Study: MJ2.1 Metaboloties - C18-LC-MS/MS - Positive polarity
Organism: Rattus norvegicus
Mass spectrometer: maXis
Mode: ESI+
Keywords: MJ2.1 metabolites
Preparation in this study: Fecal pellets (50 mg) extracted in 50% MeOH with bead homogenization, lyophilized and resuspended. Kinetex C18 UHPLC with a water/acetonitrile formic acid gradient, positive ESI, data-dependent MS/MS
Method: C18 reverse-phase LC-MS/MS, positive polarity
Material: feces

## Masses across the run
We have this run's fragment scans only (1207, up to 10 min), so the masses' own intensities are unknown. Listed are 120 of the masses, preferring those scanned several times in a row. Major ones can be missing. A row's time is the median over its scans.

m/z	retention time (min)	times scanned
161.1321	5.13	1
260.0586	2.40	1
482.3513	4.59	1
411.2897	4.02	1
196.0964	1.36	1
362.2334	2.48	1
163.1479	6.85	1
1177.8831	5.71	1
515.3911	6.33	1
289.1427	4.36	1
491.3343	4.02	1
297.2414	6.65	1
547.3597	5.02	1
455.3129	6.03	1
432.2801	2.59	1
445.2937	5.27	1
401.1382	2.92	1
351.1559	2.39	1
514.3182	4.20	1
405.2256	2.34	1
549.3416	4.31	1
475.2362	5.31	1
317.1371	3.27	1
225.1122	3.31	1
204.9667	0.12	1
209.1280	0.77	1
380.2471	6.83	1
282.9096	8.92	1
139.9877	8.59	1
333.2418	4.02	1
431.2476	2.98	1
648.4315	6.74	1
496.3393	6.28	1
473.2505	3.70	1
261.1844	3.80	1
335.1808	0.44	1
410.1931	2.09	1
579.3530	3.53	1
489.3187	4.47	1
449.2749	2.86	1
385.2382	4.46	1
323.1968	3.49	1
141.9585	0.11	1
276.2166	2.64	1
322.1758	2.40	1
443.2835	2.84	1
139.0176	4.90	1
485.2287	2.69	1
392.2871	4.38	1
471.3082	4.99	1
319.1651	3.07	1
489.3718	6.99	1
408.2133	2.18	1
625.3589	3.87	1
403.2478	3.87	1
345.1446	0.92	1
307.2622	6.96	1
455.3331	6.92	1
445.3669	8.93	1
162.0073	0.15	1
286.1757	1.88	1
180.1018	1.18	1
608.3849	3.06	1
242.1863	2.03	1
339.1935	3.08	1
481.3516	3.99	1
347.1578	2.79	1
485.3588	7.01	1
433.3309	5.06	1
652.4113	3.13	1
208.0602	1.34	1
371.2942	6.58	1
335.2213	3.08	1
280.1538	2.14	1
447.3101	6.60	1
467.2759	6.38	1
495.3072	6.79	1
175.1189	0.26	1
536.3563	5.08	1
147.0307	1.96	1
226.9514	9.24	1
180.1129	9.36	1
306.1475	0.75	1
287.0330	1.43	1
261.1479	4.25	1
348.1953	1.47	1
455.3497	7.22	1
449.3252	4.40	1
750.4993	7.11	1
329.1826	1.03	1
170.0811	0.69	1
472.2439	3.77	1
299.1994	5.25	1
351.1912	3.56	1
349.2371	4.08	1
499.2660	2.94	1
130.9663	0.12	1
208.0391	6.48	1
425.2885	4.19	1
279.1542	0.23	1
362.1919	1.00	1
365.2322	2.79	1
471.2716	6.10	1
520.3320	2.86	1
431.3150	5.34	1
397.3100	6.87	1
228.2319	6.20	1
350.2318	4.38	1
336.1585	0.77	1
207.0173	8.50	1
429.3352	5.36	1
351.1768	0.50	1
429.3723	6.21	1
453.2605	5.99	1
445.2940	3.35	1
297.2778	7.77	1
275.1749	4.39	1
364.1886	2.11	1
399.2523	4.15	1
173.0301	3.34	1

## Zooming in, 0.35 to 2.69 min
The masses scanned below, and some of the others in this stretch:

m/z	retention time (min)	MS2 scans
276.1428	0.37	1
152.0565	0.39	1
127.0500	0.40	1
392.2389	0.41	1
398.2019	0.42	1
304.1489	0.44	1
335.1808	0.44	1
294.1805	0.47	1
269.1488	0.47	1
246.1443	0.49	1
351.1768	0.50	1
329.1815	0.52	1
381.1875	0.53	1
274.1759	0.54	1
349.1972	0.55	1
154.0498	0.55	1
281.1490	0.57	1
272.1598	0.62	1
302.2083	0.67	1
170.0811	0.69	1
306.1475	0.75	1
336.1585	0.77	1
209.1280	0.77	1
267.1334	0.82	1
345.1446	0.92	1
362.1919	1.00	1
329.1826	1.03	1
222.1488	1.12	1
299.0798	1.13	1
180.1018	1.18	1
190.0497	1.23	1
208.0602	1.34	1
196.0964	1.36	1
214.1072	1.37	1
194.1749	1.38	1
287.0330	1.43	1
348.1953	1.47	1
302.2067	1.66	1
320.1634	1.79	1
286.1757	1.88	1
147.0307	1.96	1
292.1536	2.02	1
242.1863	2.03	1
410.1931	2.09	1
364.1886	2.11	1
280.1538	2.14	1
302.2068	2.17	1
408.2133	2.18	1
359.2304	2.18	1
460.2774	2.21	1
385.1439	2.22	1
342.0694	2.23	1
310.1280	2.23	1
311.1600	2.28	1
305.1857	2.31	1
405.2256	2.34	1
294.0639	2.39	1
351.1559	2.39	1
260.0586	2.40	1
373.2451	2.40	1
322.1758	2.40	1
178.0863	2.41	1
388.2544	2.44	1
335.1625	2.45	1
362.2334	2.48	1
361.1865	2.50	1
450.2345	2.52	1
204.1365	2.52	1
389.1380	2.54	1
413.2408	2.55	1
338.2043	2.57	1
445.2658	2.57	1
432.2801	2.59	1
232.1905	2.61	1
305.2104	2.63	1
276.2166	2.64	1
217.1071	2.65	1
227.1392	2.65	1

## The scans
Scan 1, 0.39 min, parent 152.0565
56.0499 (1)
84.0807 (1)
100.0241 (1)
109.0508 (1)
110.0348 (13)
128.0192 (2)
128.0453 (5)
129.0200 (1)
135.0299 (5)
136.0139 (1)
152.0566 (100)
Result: Ion formula C5H6N5O+; adduct and structure open.
Fragment ions:
- 56.0499 C3H6N+ (loss of C2N4O)
- 109.0508 C4H5N4+ (loss of HNCO)
- 110.0348 C4H4N3O+ (loss of CH2N2)
- 135.0299 C5H3N4O+ (loss of NH3)
- 152.0566 C5H6N5O+ (precursor)

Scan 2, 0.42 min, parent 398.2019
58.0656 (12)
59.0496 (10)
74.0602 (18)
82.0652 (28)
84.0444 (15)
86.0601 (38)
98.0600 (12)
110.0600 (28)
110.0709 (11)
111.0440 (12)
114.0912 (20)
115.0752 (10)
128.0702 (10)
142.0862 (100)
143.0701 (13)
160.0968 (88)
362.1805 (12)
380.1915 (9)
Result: Ion formula probably C16H32NO10+. Another ion of the same compound would help confirm this.
Fragment ions:
- 58.0656 C3H8N+
- 59.0496 C3H7O+
- 74.0602 C3H8NO+
- 82.0652 C5H8N+
- 84.0444 C4H6NO+
- 86.0601 C4H8NO+
- 98.0600 C5H8NO+
- 110.0600 C6H8NO+
- 111.0440 C6H7O2+
- 114.0912 C6H12NO+
- 115.0752 C6H11O2+
- 128.0702 C6H10NO2+
- 142.0862 C7H12NO2+
- 143.0701 C7H11O3+
- 160.0968 C7H14NO3+
- 362.1805 C16H28NO8+ (loss of 2 H2O)
- 380.1915 C16H30NO9+ (loss of H2O)

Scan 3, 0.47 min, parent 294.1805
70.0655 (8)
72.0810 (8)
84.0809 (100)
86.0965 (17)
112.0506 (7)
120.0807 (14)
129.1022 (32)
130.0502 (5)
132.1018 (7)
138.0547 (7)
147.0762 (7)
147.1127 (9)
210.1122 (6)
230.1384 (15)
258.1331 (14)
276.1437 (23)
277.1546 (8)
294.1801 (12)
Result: Ion formula C15H24N3O3+; adduct and structure open.
Fragment ions:
- 70.0655 C4H8N+
- 72.0810 C4H10N+
- 84.0809 C5H10N+
- 86.0965 C5H12N+
- 112.0506 C4H6N3O+ (loss of C11H18O2)
- 120.0807 C8H10N+ (loss of C7H14N2O3)
- 129.1022 C6H13N2O+ (loss of C9H11NO2)
- 130.0502 C5H8NO3+ (loss of C10H16N2)
- 132.1018 C6H14NO2+ (loss of C9H10N2O)
- 138.0547 C7H8NO2+ (loss of C8H16N2O)
- 147.0762 C5H11N2O3+ (loss of C10H13N)
- 147.1127 C6H15N2O2+ (loss of C9H9NO)
- 210.1122 C11H16NO3+ (loss of C4H8N2)
- 277.1546 C15H21N2O3+ (loss of NH3)
- 294.1801 C15H24N3O3+ (precursor)

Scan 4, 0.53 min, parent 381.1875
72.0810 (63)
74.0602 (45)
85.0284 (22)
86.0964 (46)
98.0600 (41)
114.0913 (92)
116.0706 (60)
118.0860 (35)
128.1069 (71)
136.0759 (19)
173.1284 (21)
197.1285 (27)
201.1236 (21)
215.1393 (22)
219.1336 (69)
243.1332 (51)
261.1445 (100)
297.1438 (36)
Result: C15H29N2O9+; most likely C15H28N2O9 as [M+H]+. No structure assigned.
Fragment ions:
- 72.0810 C4H10N+
- 74.0602 C3H8NO+
- 85.0284 C4H5O2+
- 86.0964 C5H12N+
- 98.0600 C5H8NO+
- 114.0913 C6H12NO+
- 116.0706 C5H10NO2+
- 118.0860 C5H12NO2+
- 128.1069 C7H14NO+
- 136.0759 C8H10NO+
- 173.1284 C8H17N2O2+
- 197.1285 C10H17N2O2+ (loss of C5H12O7)
- 201.1236 C9H17N2O3+ (loss of C6H12O6)
- 215.1393 C10H19N2O3+ (loss of C5H10O6)
- 219.1336 C9H19N2O4+ (loss of C6H10O5)
- 243.1332 C11H19N2O4+ (loss of C4H10O5)
- 261.1445 C11H21N2O5+ (loss of C4H8O4)
- 297.1438 C14H21N2O5+

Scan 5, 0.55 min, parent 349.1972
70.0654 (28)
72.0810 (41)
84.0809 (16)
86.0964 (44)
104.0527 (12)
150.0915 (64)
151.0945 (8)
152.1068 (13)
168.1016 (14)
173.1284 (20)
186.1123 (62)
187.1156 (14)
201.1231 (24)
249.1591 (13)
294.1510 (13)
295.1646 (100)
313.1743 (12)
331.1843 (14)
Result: C15H29N2O7+; most likely C15H28N2O7 as [M+H]+. No structure assigned.
Fragment ions:
- 70.0654 C4H8N+
- 72.0810 C4H10N+
- 84.0809 C5H10N+
- 86.0964 C5H12N+
- 150.0915 C9H12NO+
- 152.1068 C9H14NO+ (loss of C6H15NO6)
- 168.1016 C9H14NO2+ (loss of C6H15NO5)
- 173.1284 C8H17N2O2+ (loss of C7H12O5)
- 186.1123 C9H16NO3+ (loss of C6H13NO4)
- 201.1231 C9H17N2O3+ (loss of C6H12O4)
- 249.1591 C14H21N2O2+
- 295.1646 C15H23N2O4+ (loss of 3 H2O)

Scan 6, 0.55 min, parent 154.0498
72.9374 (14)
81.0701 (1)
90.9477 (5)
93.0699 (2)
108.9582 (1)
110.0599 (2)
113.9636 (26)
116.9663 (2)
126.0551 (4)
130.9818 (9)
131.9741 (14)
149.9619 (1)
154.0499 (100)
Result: Likely inorganic or metal-containing ion.

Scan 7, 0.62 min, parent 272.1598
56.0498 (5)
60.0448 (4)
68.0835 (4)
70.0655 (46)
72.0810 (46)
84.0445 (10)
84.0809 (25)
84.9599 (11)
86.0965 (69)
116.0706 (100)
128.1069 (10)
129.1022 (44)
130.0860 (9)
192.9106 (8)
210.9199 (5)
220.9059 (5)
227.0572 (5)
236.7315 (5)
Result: C12H22N3O4+; most likely C12H21N3O4 as [M+H]+. No structure assigned.
Fragment ions:
- 56.0498 C3H6N+
- 60.0448 C2H6NO+
- 70.0655 C4H8N+
- 72.0810 C4H10N+
- 84.0445 C4H6NO+ (loss of C8H16N2O3)
- 84.0809 C5H10N+ (loss of C7H12N2O4)
- 86.0965 C5H12N+ (loss of C7H10N2O4)
- 116.0706 C5H10NO2+ (loss of C7H12N2O2)
- 128.1069 C7H14NO+ (loss of C5H8N2O3)
- 129.1022 C6H13N2O+ (loss of C6H9NO3)
- 130.0860 C6H12NO2+ (loss of C6H10N2O2)
Structure candidates for C12H21N3O4 [M+H]+, most likely first:
- Val-Gly-Pro, CC(C)C(N)C(=O)NCC(=O)N1CCCC1C(=O)O: 8%
- Gly-Val-Pro, CC(C)C(NC(=O)CN)C(=O)N1CCCC1C(=O)O: 8%
- not listed: 84%

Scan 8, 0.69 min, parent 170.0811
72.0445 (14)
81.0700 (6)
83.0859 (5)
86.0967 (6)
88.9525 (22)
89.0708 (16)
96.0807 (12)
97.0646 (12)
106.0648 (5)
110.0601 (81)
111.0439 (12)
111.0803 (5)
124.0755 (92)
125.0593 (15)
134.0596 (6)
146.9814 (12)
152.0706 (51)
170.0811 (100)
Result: C8H12NO3+; most likely C8H11NO3 as [M+H]+. No structure assigned.
Fragment ions:
- 72.0445 C3H6NO+ (loss of C5H6O2)
- 81.0700 C6H9+ (loss of C2H3NO3)
- 83.0859 C6H11+ (loss of C2HNO3)
- 86.0967 C5H12N+ (loss of C3O3)
- 96.0807 C6H10N+ (loss of C2H2O3)
- 97.0646 C6H9O+ (loss of C2H3NO2)
- 106.0648 C7H8N+ (loss of CH2O2 + H2O)
- 110.0601 C6H8NO+ (loss of C2H4O2)
- 111.0439 C6H7O2+ (loss of C2H5NO)
- 111.0803 C7H11O+ (loss of CHNO2)
- 124.0755 C7H10NO+ (loss of CH2O2)
- 125.0593 C7H9O2+ (loss of CH3NO)
- 134.0596 C8H8NO+ (loss of 2 H2O)
- 152.0706 C8H10NO2+ (loss of H2O)
- 170.0811 C8H12NO3+ (precursor)

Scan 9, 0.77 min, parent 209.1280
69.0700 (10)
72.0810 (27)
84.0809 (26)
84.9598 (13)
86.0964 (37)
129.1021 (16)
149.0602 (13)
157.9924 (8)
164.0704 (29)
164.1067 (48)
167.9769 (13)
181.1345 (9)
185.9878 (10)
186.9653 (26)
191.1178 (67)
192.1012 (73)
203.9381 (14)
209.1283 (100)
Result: Ion formula C11H17N2O2+; adduct and structure open.
Fragment ions:
- 69.0700 C5H9+ (loss of C6H8N2O2)
- 72.0810 C4H10N+ (loss of C7H7NO2)
- 84.0809 C5H10N+ (loss of C6H7NO2)
- 86.0964 C5H12N+ (loss of C6H5NO2)
- 129.1021 C6H13N2O+ (loss of C5H4O)
- 149.0602 C9H9O2+ (loss of C2H8N2)
- 164.0704 C9H10NO2+ (loss of C2H7N)
- 164.1067 C10H14NO+ (loss of CH3NO)
- 181.1345 C10H17N2O+ (loss of CO)
- 191.1178 C11H15N2O+ (loss of H2O)
- 192.1012 C11H14NO2+ (loss of NH3)
- 209.1283 C11H17N2O2+ (precursor)

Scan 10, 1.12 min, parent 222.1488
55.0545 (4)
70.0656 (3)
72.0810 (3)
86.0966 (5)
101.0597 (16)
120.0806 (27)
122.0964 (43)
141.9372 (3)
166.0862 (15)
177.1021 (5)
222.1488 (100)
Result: Ion formula C13H20NO2+; adduct and structure open.
Fragment ions:
- 55.0545 C4H7+ (loss of C9H13NO2)
- 70.0656 C4H8N+ (loss of C9H12O2)
- 72.0810 C4H10N+ (loss of C9H10O2)
- 86.0966 C5H12N+ (loss of C8H8O2)
- 101.0597 C5H9O2+ (loss of C8H11N)
- 120.0806 C8H10N+ (loss of C5H10O2)
- 122.0964 C8H12N+ (loss of C5H8O2)
- 166.0862 C9H12NO2+ (loss of C4H8)
- 222.1488 C13H20NO2+ (precursor)

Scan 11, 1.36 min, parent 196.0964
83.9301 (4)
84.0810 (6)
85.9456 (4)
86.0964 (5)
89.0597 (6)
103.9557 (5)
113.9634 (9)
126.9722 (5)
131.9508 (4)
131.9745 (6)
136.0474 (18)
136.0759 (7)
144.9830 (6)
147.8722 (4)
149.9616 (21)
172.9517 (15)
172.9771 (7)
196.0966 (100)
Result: Ion formula C10H14NO3+; adduct and structure open. Another ion of the same compound would help confirm this.

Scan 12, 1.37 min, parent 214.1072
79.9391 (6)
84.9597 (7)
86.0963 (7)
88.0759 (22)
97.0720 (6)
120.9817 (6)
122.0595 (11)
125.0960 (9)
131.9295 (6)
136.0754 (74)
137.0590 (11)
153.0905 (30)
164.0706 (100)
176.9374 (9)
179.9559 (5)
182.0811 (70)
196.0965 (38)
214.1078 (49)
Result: C10H16NO4+; most likely C10H15NO4 as [M+H]+. No structure assigned.
Fragment ions:
- 86.0963 C5H12N+ (loss of C5H4O4)
- 88.0759 C4H10NO+ (loss of C6H6O3)
- 122.0595 C7H8NO+ (loss of C3H8O3)
- 125.0960 C8H13O+ (loss of C2H3NO3)
- 136.0754 C8H10NO+ (loss of C2H6O3)
- 137.0590 C8H9O2+ (loss of C2H7NO2)
- 153.0905 C9H13O2+ (loss of CH3NO2)
- 164.0706 C9H10NO2+
- 182.0811 C9H12NO3+ (loss of CH4O)
- 196.0965 C10H14NO3+ (loss of H2O)
- 214.1078 C10H16NO4+ (precursor)

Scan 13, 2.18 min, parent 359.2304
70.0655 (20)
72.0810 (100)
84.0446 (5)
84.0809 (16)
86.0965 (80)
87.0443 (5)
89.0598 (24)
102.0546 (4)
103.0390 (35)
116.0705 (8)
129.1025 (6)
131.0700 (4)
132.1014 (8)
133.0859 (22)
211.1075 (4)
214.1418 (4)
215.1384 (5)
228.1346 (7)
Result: C16H31N4O5+; most likely C16H30N4O5 as [M+H]+. No structure assigned.
Fragment ions:
- 70.0655 C4H8N+
- 72.0810 C4H10N+
- 84.0446 C4H6NO+
- 84.0809 C5H10N+
- 86.0965 C5H12N+
- 87.0443 C4H7O2+
- 89.0598 C4H9O2+
- 102.0546 C4H8NO2+
- 103.0390 C4H7O3+
- 116.0705 C5H10NO2+
- 129.1025 C6H13N2O+
- 131.0700 C6H11O3+
- 132.1014 C6H14NO2+
- 133.0859 C6H13O3+
- 215.1384 C10H19N2O3+ (loss of C6H12N2O2)
- 228.1346 C10H18N3O3+ (loss of C6H13NO2)

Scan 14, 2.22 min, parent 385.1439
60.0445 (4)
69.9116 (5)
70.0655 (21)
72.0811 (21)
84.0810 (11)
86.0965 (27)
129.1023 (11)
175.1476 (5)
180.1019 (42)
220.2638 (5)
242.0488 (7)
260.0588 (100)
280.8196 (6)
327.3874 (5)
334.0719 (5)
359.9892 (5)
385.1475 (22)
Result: By mass alone: 129.1023 C6H13N2O+, 86.0965 C5H12N+, 84.0810 C5H10N+, 72.0811 C4H10N+, 70.0655 C4H8N+. Possible markers: 86.0965 (leucine or isoleucine immonium), 70.0655 (proline immonium). Formula: undetermined. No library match.

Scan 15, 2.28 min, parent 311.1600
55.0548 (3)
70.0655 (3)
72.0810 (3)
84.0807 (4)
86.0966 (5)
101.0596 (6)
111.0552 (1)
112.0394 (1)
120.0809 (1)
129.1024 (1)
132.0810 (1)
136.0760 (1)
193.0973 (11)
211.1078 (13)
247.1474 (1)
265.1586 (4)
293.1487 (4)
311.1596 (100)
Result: Ion formula probably C15H23N2O5+.
Fragment ions:
- 55.0548 C4H7+
- 70.0655 C4H8N+
- 72.0810 C4H10N+
- 84.0807 C5H10N+
- 86.0966 C5H12N+
- 101.0596 C5H9O2+
- 111.0552 C5H7N2O+
- 112.0394 C5H6NO2+ (loss of C10H17NO3)
- 120.0809 C8H10N+ (loss of C7H13NO5)
- 129.1024 C6H13N2O+ (loss of C9H10O4)
- 132.0810 C9H10N+ (loss of C6H13NO5)
- 136.0760 C8H10NO+ (loss of C7H13NO4)
- 193.0973 C10H13N2O2+ (loss of C5H10O3)
- 211.1078 C10H15N2O3+ (loss of C5H8O2)
- 293.1487 C15H21N2O4+ (loss of H2O)
- 311.1596 C15H23N2O5+ (precursor)
Structure candidates for C15H22N2O5 [M+H]+, most likely first:
- 5-[[3-(4-carboxybutoxy)-2-pyridinyl]amino]pentanoic acid, O=C(O)CCCCNc1ncccc1OCCCCC(=O)O: 30%
- O=C(O)CCCCN(CCCCC(=O)O)c1ncccc1O (in silico): 3%
- not listed: 67%

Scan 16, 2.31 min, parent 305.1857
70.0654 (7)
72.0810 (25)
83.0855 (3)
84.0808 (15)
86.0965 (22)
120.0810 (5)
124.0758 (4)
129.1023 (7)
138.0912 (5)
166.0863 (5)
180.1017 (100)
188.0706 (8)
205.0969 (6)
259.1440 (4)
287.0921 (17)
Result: C17H25N2O3+; most likely C17H24N2O3 as [M+H]+. No structure assigned.
Fragment ions:
- 70.0654 C4H8N+
- 72.0810 C4H10N+
- 84.0808 C5H10N+
- 86.0965 C5H12N+
- 120.0810 C8H10N+ (loss of C9H15NO3)
- 129.1023 C6H13N2O+ (loss of C11H12O2)
- 138.0912 C8H12NO+ (loss of C9H13NO2)
- 166.0863 C9H12NO2+ (loss of C8H13NO)
- 180.1017 C10H14NO2+ (loss of C7H11NO)
- 188.0706 C11H10NO2+ (loss of C6H15NO)
- 205.0969 C11H13N2O2+ (loss of C6H12O)
- 259.1440 C15H19N2O2+ (loss of C2H6O)

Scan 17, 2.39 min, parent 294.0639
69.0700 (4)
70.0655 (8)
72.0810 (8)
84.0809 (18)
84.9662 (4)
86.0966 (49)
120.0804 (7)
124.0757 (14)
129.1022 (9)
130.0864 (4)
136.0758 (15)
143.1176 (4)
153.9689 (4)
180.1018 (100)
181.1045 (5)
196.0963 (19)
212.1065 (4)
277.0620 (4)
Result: By mass alone: 136.0758 C8H10NO+, 124.0757 C7H10NO+, 120.0804 C8H10N+, 86.0966 C5H12N+, 84.0809 C5H10N+, 72.0810 C4H10N+, 70.0655 C4H8N+. Possible markers: 86.0966 (leucine or isoleucine immonium), 84.0809 (lysine or pipecolate immonium). Tentative formulas, best first: C10H16NO7S+, score 0.28. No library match.

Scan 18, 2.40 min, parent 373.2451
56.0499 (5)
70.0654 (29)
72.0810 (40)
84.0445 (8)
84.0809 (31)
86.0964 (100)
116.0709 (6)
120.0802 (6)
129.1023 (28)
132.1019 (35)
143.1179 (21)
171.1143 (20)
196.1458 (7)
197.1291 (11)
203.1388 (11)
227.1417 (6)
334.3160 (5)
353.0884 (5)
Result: C17H33N4O5+; most likely C17H32N4O5 as [M+H]+. No structure assigned.
Fragment ions:
- 56.0499 C3H6N+
- 70.0654 C4H8N+
- 72.0810 C4H10N+
- 84.0445 C4H6NO+
- 84.0809 C5H10N+
- 86.0964 C5H12N+
- 116.0709 C5H10NO2+
- 120.0802 C8H10N+
- 129.1023 C6H13N2O+
- 132.1019 C6H14NO2+
- 143.1179 C7H15N2O+
- 197.1291 C10H17N2O2+ (loss of C7H16N2O3)
- 203.1388 C9H19N2O3+ (loss of C8H14N2O2)

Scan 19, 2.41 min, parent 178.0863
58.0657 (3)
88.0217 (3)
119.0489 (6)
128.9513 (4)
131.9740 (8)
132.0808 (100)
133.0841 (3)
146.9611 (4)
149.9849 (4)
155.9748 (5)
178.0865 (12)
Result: C10H12NO2+; most likely C10H11NO2 as [M+H]+. No structure assigned.
Fragment ions:
- 119.0489 C8H7O+ (loss of C2H5NO)
- 132.0808 C9H10N+ (loss of CH2O2)
- 178.0865 C10H12NO2+ (precursor)
Structure candidates for C10H11NO2 [M+H]+, most likely first:
- 1,2,3,4-Tetrahydroisoquinoline-3-carboxylic acid, O=C(O)C1Cc2ccccc2CN1: 12%
- O=C(O)C1NCCc2ccccc21: 3%
- not listed: 85%

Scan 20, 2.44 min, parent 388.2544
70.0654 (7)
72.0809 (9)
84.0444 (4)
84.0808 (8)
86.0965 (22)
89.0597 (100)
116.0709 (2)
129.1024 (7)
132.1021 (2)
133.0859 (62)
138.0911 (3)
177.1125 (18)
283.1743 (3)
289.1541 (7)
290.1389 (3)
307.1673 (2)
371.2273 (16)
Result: Ion formula C16H38NO9+; adduct and structure open. Class: Organooxygen compounds.
Fragment ions:
- 89.0597 C4H9O2+
- 133.0859 C6H13O3+
- 177.1125 C8H17O4+
- 371.2273 C16H35O9+ (loss of NH3)

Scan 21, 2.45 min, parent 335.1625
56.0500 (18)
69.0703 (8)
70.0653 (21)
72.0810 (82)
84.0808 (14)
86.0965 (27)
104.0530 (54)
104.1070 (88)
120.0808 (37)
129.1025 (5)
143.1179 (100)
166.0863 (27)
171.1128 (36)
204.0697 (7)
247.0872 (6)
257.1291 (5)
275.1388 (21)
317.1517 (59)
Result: Losses from the precursor: H2O to 317.1517. Tentative formulas, best first: C14H27N2O5S+, score 0.79. The first would be C14H26N2O5S as [M+H]+. Assuming C14H27N2O5S+: fragments: 317.1517 C14H25N2O4S+, 204.0697 C8H14NO3S+, 171.1128 C8H15N2O2+, 166.0863 C9H12NO2+, 143.1179 C7H15N2O+, 129.1025 C6H13N2O+, 120.0808 C8H10N+, 104.1070 C5H14NO+, 104.0530 C4H10NS+, 86.0965 C5H12N+, 84.0808 C5H10N+, 72.0810 C4H10N+, 70.0653 C4H8N+, 69.0703 C5H9+, 56.0500 C3H6N+. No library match.

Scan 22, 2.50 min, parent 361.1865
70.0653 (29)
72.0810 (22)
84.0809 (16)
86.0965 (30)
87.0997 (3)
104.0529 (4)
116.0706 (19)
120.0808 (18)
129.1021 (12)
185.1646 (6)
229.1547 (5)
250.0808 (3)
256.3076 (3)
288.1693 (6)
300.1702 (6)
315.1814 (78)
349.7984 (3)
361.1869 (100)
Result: Ion formula C18H25N4O4+; adduct and structure open.
Fragment ions:
- 70.0653 C4H8N+
- 72.0810 C4H10N+
- 84.0809 C5H10N+
- 86.0965 C5H12N+
- 116.0706 C5H10NO2+
- 120.0808 C8H10N+
- 129.1021 C6H13N2O+
- 185.1646 C10H21N2O+ (loss of C8H4N2O3)
- 229.1547 C11H21N2O3+ (loss of C7H4N2O)
- 300.1702 C17H22N3O2+ (loss of CH3NO2)
- 315.1814 C17H23N4O2+ (loss of CH2O2)
- 361.1869 C18H25N4O4+ (precursor)

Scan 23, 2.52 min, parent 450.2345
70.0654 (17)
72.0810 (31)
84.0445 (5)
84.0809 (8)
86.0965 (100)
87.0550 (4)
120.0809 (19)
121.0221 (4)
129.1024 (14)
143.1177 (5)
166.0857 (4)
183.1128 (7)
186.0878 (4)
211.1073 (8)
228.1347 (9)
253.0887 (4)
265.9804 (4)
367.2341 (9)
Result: C21H32N5O6+; most likely C21H31N5O6 as [M+H]+. No structure assigned.
Fragment ions:
- 70.0654 C4H8N+
- 72.0810 C4H10N+
- 84.0445 C4H6NO+
- 84.0809 C5H10N+
- 86.0965 C5H12N+
- 87.0550 C3H7N2O+
- 120.0809 C8H10N+
- 129.1024 C6H13N2O+
- 143.1177 C7H15N2O+
- 183.1128 C9H15N2O2+
- 186.0878 C7H12N3O3+
- 211.1073 C10H15N2O3+
- 228.1347 C10H18N3O3+
- 367.2341 C18H31N4O4+ (loss of C3HNO2)

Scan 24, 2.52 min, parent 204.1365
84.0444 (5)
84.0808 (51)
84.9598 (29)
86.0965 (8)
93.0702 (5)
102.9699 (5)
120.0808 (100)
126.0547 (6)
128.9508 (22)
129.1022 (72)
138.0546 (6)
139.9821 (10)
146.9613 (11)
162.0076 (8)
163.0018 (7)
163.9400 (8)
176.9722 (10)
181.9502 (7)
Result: By mass alone: 120.0808 C8H10N+, 86.0965 C5H12N+, 84.0808 C5H10N+, 84.0444 C4H6NO+. Possible markers: 120.0808 (phenylalanine immonium), 84.0808 (lysine or pipecolate immonium). Formula: undetermined. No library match.

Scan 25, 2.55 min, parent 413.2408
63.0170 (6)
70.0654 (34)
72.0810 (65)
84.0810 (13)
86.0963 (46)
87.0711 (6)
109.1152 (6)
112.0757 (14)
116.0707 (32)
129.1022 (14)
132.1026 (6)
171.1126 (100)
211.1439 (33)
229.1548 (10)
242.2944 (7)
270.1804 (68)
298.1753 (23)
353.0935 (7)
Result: By mass alone: 171.1126 C8H15N2O2+, 129.1022 C6H13N2O+, 116.0707 C5H10NO2+, 112.0757 C6H10NO+, 86.0963 C5H12N+, 84.0810 C5H10N+, 72.0810 C4H10N+, 70.0654 C4H8N+. Possible markers: 86.0963 (leucine or isoleucine immonium), 70.0654 (proline immonium). Formula: undetermined. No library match.

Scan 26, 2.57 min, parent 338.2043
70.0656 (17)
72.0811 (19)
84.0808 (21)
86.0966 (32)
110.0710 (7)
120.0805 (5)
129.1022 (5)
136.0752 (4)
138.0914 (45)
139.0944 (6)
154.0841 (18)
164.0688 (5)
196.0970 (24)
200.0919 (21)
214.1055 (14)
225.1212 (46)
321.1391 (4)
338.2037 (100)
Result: C15H29N3NaO4+; most likely C15H29N3O4 as [M+Na]+. No structure assigned. Another ion of the same compound would help confirm this.
Fragment ions:
- 70.0656 C4H8N+
- 72.0811 C4H10N+
- 84.0808 C5H10N+
- 86.0966 C5H12N+
- 110.0710 C5H8N3+
- 120.0805 C8H10N+
- 129.1022 C6H13N2O+
- 136.0752 C8H10NO+
- 138.0914 C8H12NO+
- 154.0841 C6H13NNaO2+ (loss of C9H16N2O2)
- 164.0688 C7H11NNaO2+ (loss of C8H18N2O2)
- 196.0970 C10H14NO3+
- 200.0919 C9H14NO4+ (loss of C6H15N2Na)
- 214.1055 C8H17NNaO4+ (loss of C7H12N2)
- 225.1212 C9H18N2NaO3+ (loss of C6H11NO)
- 338.2037 C15H29N3NaO4+ (precursor)

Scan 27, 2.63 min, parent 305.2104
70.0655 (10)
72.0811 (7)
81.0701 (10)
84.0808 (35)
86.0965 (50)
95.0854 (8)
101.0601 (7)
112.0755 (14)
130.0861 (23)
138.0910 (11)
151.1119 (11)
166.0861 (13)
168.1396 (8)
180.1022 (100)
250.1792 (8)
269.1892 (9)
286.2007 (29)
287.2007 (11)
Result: Losses from the precursor: H2O to 287.2007. By mass alone: 151.1119 C10H15O+, 112.0755 C6H10NO+, 101.0601 C5H9O2+, 95.0854 C7H11+, 86.0965 C5H12N+, 84.0808 C5H10N+, 81.0701 C6H9+, 72.0811 C4H10N+, 70.0655 C4H8N+. Possible markers: 86.0965 (leucine or isoleucine immonium), 84.0808 (lysine or pipecolate immonium). Formula: undetermined. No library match.

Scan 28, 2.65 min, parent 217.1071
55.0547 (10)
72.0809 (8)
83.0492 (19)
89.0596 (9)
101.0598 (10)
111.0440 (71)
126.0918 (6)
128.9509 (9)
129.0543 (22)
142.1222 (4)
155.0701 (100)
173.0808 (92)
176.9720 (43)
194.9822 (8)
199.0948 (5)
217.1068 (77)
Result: C10H17O5+; most likely C10H16O5 as [M+H]+. No structure assigned.
Fragment ions:
- 55.0547 C4H7+ (loss of C6H10O5)
- 83.0492 C5H7O+ (loss of C5H10O4)
- 89.0596 C4H9O2+ (loss of C6H8O3)
- 101.0598 C5H9O2+ (loss of C5H8O3)
- 111.0440 C6H7O2+ (loss of C4H10O3)
- 129.0543 C6H9O3+ (loss of C4H8O2)
- 155.0701 C8H11O3+ (loss of C2H6O2)
- 173.0808 C8H13O4+ (loss of C2H4O)
- 217.1068 C10H17O5+ (precursor)
Structure candidates, most likely first:
- Lactone G (AA-DEG), O=C1CCCCC(=O)OCCOCCO1 as [M+H]+: 45%
- bis(2-hydroxyethyl) hexanedioate, O=C(CCCCC(=O)OCCO)OCCO as [M+H-H2O]+: 7%
- not listed: 48%

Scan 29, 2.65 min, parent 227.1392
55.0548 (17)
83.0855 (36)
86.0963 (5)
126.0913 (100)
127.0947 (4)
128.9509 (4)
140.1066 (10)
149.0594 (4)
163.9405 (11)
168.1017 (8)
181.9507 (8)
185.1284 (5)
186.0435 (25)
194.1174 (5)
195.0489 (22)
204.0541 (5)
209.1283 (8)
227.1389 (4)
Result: C11H19N2O3+; most likely C11H18N2O3 as [M+H]+. No structure assigned.
Fragment ions:
- 55.0548 C4H7+ (loss of C7H12N2O3)
- 83.0855 C6H11+ (loss of C5H8N2O3)
- 86.0963 C5H12N+ (loss of C6H7NO3)
- 126.0913 C7H12NO+ (loss of C4H7NO2)
- 140.1066 C8H14NO+ (loss of C3H5NO2)
- 168.1017 C9H14NO2+ (loss of C2H5NO)
- 185.1284 C9H17N2O2+ (loss of C2H2O)
- 209.1283 C11H17N2O2+ (loss of H2O)
- 227.1389 C11H19N2O3+ (precursor)

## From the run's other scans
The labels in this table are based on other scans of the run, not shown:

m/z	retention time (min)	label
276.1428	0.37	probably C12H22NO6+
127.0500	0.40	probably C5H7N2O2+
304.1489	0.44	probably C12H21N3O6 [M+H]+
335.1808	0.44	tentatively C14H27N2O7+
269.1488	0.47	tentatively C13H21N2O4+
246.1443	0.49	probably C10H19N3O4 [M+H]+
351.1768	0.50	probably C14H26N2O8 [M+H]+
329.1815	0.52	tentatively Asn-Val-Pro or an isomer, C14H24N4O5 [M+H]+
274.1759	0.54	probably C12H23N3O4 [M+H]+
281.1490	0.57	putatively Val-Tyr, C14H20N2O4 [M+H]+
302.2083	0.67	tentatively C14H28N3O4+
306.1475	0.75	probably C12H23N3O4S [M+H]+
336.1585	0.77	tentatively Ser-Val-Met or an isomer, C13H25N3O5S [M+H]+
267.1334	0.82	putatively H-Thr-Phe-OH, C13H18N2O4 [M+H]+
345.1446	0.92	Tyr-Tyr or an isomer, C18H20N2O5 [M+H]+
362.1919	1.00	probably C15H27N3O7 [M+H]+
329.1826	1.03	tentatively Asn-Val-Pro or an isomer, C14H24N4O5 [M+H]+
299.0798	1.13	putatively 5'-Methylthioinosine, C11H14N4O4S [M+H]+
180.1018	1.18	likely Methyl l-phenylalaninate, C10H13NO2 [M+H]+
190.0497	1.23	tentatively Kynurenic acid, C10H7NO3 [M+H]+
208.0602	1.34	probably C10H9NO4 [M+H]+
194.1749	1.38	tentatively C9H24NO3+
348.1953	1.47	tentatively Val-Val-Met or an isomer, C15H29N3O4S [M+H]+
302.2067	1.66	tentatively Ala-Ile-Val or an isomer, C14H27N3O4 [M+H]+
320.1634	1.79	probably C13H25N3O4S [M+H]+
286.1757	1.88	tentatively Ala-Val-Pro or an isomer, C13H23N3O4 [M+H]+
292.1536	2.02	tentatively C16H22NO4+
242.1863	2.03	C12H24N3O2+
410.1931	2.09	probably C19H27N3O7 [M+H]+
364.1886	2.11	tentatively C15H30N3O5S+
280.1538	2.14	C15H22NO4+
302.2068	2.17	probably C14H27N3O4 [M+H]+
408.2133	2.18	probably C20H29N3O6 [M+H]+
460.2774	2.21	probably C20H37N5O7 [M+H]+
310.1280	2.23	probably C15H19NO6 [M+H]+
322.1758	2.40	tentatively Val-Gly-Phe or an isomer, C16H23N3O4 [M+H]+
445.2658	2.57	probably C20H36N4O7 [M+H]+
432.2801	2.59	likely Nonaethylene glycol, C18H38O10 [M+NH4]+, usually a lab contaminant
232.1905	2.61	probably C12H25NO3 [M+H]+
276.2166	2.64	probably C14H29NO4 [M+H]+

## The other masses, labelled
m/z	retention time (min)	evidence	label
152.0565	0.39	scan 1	C5H6N5O+
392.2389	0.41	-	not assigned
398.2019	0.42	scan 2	tentatively C16H32NO10+
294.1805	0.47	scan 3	C15H24N3O3+
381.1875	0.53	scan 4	probably C15H28N2O9 [M+H]+
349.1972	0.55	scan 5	probably C15H28N2O7 [M+H]+
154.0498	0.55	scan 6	probably an inorganic or metal-containing ion
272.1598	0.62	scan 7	probably C12H21N3O4 [M+H]+
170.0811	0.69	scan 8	probably C8H11NO3 [M+H]+
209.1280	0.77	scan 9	C11H17N2O2+
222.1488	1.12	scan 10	C13H20NO2+
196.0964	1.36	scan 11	probably C10H14NO3+
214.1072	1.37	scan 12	probably C10H15NO4 [M+H]+
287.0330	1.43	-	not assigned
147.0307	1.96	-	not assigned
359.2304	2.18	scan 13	probably C16H30N4O5 [M+H]+
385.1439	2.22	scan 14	not assigned
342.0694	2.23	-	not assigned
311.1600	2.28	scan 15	tentatively C15H23N2O5+
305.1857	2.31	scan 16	probably C17H24N2O3 [M+H]+
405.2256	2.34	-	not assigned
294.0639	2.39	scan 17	not assigned
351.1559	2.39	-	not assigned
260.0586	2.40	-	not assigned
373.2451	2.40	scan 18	probably C17H32N4O5 [M+H]+
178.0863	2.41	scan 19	probably C10H11NO2 [M+H]+
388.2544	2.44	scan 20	C16H38NO9+
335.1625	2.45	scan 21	not assigned
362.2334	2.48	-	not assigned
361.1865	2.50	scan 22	C18H25N4O4+
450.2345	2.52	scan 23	probably C21H31N5O6 [M+H]+
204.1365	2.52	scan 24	not assigned
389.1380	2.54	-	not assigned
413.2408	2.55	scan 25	not assigned
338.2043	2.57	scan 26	probably C15H29N3O4 [M+Na]+
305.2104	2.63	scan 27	not assigned
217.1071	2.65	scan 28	probably C10H16O5 [M+H]+
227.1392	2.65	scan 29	probably C11H18N2O3 [M+H]+